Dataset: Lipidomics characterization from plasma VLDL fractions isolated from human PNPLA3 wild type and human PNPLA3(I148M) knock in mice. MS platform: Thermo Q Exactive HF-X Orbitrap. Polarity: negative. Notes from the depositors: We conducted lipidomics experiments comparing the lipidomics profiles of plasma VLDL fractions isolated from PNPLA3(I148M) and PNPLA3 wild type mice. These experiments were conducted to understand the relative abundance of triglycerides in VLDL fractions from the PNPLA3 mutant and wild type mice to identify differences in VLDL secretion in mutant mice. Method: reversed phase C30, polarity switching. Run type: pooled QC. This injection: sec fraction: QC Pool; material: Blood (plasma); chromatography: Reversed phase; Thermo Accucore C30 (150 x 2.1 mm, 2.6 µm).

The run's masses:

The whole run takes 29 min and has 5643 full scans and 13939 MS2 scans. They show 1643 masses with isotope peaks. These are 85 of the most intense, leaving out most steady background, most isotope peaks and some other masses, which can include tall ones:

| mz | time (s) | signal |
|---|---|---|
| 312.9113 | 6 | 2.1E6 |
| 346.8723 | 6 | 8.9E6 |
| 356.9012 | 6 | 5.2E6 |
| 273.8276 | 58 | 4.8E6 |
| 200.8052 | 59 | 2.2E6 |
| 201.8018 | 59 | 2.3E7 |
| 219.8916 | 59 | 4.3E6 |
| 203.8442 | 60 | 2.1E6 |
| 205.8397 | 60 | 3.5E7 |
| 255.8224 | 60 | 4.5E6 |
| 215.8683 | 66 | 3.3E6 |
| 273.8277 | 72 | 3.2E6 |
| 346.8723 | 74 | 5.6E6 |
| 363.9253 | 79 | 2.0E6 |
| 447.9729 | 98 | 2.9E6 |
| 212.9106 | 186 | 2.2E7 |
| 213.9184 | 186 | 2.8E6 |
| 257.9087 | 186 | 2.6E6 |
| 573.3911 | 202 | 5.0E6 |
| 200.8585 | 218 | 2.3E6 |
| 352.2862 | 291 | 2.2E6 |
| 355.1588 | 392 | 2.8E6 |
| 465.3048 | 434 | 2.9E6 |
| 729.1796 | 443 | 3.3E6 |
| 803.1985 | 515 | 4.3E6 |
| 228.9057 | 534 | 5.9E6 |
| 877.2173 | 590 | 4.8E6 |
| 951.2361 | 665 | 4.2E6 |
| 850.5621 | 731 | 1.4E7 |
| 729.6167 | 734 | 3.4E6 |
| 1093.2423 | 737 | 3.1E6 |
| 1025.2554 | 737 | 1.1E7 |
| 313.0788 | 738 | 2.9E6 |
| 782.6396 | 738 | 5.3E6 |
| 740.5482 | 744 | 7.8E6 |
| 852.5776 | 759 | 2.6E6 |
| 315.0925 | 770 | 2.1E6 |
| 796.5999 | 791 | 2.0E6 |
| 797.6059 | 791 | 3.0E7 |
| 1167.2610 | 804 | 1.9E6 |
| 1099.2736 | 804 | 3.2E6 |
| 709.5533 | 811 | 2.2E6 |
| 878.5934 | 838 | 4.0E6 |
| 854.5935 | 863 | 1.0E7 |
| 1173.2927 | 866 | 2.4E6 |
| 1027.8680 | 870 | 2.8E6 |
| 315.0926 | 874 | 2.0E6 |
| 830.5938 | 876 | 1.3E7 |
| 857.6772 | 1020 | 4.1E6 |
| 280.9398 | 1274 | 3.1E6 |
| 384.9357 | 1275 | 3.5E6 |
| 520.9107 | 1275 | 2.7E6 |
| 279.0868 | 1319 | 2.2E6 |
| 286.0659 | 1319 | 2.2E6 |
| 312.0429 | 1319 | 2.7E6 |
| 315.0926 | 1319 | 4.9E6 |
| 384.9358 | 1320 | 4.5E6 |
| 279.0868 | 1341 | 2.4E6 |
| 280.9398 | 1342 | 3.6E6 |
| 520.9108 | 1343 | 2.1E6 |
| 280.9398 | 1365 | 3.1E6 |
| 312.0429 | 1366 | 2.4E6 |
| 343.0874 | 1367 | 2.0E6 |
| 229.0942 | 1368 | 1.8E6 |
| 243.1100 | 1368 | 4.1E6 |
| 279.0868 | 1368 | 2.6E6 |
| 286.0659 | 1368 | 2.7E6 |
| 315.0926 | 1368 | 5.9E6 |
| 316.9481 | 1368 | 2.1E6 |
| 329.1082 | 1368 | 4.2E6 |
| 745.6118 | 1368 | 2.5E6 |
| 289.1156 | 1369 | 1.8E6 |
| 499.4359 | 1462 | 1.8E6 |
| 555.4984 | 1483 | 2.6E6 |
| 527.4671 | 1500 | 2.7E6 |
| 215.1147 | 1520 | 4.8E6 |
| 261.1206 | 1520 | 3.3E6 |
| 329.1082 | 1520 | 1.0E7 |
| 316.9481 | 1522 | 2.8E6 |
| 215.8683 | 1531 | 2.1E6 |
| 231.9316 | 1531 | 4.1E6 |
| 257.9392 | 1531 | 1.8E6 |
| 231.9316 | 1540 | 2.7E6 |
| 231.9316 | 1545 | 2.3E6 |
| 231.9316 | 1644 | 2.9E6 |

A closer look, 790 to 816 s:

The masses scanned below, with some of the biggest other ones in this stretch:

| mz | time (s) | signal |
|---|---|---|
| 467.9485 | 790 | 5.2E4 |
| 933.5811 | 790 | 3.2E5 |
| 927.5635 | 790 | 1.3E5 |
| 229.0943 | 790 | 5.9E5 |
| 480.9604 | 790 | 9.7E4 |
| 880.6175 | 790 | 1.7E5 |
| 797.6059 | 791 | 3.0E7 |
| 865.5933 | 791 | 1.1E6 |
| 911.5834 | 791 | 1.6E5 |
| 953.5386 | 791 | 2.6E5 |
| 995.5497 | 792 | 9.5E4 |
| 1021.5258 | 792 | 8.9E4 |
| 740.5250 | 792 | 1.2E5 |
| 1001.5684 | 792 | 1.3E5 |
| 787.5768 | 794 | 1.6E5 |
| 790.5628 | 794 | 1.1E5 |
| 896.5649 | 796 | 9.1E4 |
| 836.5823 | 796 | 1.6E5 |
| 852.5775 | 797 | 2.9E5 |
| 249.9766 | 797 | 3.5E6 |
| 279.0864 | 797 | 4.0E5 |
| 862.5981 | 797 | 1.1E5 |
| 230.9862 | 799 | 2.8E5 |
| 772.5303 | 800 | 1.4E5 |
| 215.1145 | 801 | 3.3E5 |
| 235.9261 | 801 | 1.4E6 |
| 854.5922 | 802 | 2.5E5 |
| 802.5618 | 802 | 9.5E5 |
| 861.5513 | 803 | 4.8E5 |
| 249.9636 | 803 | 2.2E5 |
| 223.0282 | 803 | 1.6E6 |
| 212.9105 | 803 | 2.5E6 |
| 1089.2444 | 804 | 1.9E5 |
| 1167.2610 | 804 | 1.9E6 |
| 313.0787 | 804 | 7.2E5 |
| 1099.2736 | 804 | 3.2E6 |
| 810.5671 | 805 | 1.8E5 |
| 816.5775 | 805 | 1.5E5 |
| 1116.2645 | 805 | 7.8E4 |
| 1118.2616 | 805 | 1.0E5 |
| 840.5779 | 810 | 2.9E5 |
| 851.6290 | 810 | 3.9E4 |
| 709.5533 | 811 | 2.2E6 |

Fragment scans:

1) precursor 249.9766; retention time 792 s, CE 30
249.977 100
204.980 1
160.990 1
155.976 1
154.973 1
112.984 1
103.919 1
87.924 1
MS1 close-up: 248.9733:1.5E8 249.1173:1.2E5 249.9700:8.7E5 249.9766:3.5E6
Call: Reads as inorganic or metal-containing ion.

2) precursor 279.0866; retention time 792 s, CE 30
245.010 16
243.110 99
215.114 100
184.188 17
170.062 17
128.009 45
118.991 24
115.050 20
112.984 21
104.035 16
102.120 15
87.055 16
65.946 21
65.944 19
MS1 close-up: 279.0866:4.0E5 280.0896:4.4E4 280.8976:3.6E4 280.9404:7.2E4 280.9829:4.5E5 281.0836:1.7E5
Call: Precursor loses HCl to 243.110. No formula scored well. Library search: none.

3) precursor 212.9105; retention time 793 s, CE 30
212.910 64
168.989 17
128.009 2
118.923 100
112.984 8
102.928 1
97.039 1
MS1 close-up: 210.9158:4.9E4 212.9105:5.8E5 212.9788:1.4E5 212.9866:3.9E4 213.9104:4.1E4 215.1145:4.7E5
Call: Reads as inorganic or metal-containing ion.

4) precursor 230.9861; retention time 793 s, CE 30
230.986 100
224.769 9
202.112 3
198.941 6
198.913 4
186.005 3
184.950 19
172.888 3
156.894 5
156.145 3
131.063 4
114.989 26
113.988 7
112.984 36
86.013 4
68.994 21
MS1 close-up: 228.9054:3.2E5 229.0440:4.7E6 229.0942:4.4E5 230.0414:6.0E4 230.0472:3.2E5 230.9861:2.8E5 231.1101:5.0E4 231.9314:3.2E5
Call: Reads as inorganic or metal-containing ion.

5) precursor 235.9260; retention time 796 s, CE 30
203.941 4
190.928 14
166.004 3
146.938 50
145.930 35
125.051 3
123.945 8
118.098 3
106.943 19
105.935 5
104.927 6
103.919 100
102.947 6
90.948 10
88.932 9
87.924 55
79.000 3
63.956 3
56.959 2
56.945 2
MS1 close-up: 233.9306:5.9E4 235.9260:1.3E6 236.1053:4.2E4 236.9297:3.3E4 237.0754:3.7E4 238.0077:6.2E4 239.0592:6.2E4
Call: Reads as inorganic or metal-containing ion.

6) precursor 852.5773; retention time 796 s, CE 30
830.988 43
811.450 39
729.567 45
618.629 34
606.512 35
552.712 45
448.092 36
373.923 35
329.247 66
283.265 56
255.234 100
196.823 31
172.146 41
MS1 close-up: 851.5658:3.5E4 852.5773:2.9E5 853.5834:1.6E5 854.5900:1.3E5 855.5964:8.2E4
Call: A weak lead: PC 38:5, C46H82NO8P, [M+HCOO]-.
Assigned peaks: 255.234 C16H31O2- | 283.265 C18H35O2- | 329.247 C22H33O2- | 606.512 C37H68NO5- | 729.567 C45H77O7-

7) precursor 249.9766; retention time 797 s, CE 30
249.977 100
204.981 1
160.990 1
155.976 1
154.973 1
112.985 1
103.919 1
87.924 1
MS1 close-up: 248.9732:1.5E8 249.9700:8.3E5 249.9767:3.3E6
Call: Reads as inorganic or metal-containing ion.

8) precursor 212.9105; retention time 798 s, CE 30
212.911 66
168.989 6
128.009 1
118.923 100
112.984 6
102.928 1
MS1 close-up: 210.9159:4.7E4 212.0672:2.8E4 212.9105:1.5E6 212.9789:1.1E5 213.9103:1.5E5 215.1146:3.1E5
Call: Reads as inorganic or metal-containing ion.

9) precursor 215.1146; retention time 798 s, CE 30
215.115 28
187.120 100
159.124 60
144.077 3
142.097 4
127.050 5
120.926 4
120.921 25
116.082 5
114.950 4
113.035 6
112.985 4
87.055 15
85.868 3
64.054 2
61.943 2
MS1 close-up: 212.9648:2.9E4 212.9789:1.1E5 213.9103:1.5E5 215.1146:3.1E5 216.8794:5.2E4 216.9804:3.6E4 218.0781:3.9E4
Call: Likely formula C8H16N4O3 ([M-H]-, ion C8H15N4O3-). Likely class: Carboxylic acids and derivatives.
Candidates for C8H16N4O3 [M-H]-, with the chance of each: NCCN(C=O)CC(=O)NCCNC=O (in silico) (0.05) | O=CNCCNCC(=O)NCCNC=O (in silico) (0.05) | something else (0.90)
Assigned peaks: 113.035 C4H5N2O2- | 116.082 C4H10N3O- (C4H5NO2 lost) | 127.050 C5H7N2O2- (C3H8N2O lost) | 142.097 C6H12N3O- (C2H3NO2 lost) | 159.124 C6H15N4O- (C2O2 lost) | 187.120 C7H15N4O2- (CO lost) | 215.115 precursor

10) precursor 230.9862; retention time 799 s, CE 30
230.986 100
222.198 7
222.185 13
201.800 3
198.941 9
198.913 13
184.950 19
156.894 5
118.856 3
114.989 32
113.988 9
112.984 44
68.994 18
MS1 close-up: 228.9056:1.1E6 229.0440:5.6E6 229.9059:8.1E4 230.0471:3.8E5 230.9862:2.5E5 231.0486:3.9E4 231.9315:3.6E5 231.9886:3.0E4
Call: Reads as inorganic or metal-containing ion.

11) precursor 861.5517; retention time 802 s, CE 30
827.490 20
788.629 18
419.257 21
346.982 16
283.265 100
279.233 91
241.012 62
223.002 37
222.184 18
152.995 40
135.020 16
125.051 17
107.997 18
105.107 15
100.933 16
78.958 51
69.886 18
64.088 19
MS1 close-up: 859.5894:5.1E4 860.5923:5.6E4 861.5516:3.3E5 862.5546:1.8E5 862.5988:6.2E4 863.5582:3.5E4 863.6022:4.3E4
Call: Fragments are those of a phosphatidylinositol. Mass fits PI 18:0_18:2, C45H83O13P, as [M-H]-.
Assigned peaks: 152.995 C3H6O5P- | 223.002 C6H8O7P- | 241.012 C6H10O8P- | 279.233 C18H31O2- | 283.265 C18H35O2-

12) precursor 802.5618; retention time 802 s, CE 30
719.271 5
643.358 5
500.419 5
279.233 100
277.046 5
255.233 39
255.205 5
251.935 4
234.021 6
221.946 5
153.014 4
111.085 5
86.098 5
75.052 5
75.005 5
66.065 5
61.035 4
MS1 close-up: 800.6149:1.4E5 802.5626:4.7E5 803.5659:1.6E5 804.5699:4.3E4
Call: [M+HCOO]- of PC 34:2, C42H80NO8P.
Assigned peaks: 86.098 C5H12N- | 255.233 C16H31O2- | 279.233 C18H31O2-

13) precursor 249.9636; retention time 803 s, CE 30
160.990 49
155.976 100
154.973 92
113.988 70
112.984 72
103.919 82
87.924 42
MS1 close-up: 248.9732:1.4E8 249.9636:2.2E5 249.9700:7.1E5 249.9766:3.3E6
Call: Reads as inorganic or metal-containing ion. The spectrum may be mixed.

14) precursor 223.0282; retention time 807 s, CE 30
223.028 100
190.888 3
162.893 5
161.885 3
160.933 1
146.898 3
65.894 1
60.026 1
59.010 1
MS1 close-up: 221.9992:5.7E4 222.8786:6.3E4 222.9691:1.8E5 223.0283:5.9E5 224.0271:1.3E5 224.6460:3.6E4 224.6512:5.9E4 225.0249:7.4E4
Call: Reads as inorganic or metal-containing ion.

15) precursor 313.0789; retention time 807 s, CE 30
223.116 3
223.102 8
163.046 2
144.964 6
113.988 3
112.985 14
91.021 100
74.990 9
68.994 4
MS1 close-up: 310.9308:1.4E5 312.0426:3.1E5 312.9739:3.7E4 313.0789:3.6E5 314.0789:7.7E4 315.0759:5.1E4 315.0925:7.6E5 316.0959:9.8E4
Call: Candidate ion formulas, none certain: C12H17N4O2S2-, score 0.15. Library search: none.

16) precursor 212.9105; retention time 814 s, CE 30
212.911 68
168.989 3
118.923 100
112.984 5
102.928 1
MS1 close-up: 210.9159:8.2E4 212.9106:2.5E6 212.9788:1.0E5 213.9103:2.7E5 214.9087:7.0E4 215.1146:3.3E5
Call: Reads as inorganic or metal-containing ion.

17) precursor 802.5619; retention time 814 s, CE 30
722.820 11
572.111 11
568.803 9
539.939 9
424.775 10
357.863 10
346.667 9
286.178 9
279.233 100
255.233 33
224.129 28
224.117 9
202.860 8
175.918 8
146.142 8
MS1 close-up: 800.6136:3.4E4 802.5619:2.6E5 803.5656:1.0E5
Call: A weak lead: PC 34:2, C42H80NO8P, [M+HCOO]-.
Assigned peaks: 224.129 C12H18NO3- | 255.233 C16H31O2- | 279.233 C18H31O2- | 286.178 C11H29NO5P-

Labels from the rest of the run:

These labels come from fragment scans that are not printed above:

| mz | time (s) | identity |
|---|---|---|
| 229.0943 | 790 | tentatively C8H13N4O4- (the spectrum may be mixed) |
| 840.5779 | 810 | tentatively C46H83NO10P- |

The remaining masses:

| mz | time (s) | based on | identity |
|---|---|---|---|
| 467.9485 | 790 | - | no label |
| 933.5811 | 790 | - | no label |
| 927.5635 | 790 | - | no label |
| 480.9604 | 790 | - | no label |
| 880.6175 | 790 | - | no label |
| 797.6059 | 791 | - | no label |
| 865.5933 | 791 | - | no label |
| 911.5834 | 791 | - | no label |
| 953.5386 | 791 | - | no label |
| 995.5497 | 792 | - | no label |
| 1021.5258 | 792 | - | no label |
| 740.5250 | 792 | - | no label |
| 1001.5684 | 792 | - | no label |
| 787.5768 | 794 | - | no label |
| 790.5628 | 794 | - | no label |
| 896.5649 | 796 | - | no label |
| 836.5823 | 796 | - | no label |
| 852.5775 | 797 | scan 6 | tentatively PC 38:5, C46H82NO8P [M+HCOO]- |
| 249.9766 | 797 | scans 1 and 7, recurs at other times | probably an inorganic or metal-containing ion (perhaps background, or a peak's tail) |
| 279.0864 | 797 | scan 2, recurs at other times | no label (perhaps background, or a peak's tail) |
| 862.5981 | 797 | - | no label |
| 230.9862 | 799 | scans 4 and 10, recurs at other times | probably an inorganic or metal-containing ion (perhaps background, or a peak's tail) |
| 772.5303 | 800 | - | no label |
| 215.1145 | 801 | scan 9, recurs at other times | probably C8H16N4O3 [M-H]- (perhaps background, or a peak's tail) |
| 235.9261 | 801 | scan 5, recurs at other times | probably an inorganic or metal-containing ion (perhaps background, or a peak's tail) |
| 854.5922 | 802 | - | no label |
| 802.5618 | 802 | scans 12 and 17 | PC 34:2, C42H80NO8P [M+HCOO]- |
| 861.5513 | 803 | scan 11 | PI 18:0_18:2, C45H83O13P [M-H]- |
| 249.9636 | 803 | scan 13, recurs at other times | probably an inorganic or metal-containing ion (perhaps background, or a peak's tail) |
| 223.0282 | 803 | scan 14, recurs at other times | probably an inorganic or metal-containing ion (perhaps background, or a peak's tail) |
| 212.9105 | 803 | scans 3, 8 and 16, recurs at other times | probably an inorganic or metal-containing ion (perhaps background, or a peak's tail) |
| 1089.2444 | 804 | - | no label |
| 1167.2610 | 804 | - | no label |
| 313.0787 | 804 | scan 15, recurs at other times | no label (perhaps background, or a peak's tail) |
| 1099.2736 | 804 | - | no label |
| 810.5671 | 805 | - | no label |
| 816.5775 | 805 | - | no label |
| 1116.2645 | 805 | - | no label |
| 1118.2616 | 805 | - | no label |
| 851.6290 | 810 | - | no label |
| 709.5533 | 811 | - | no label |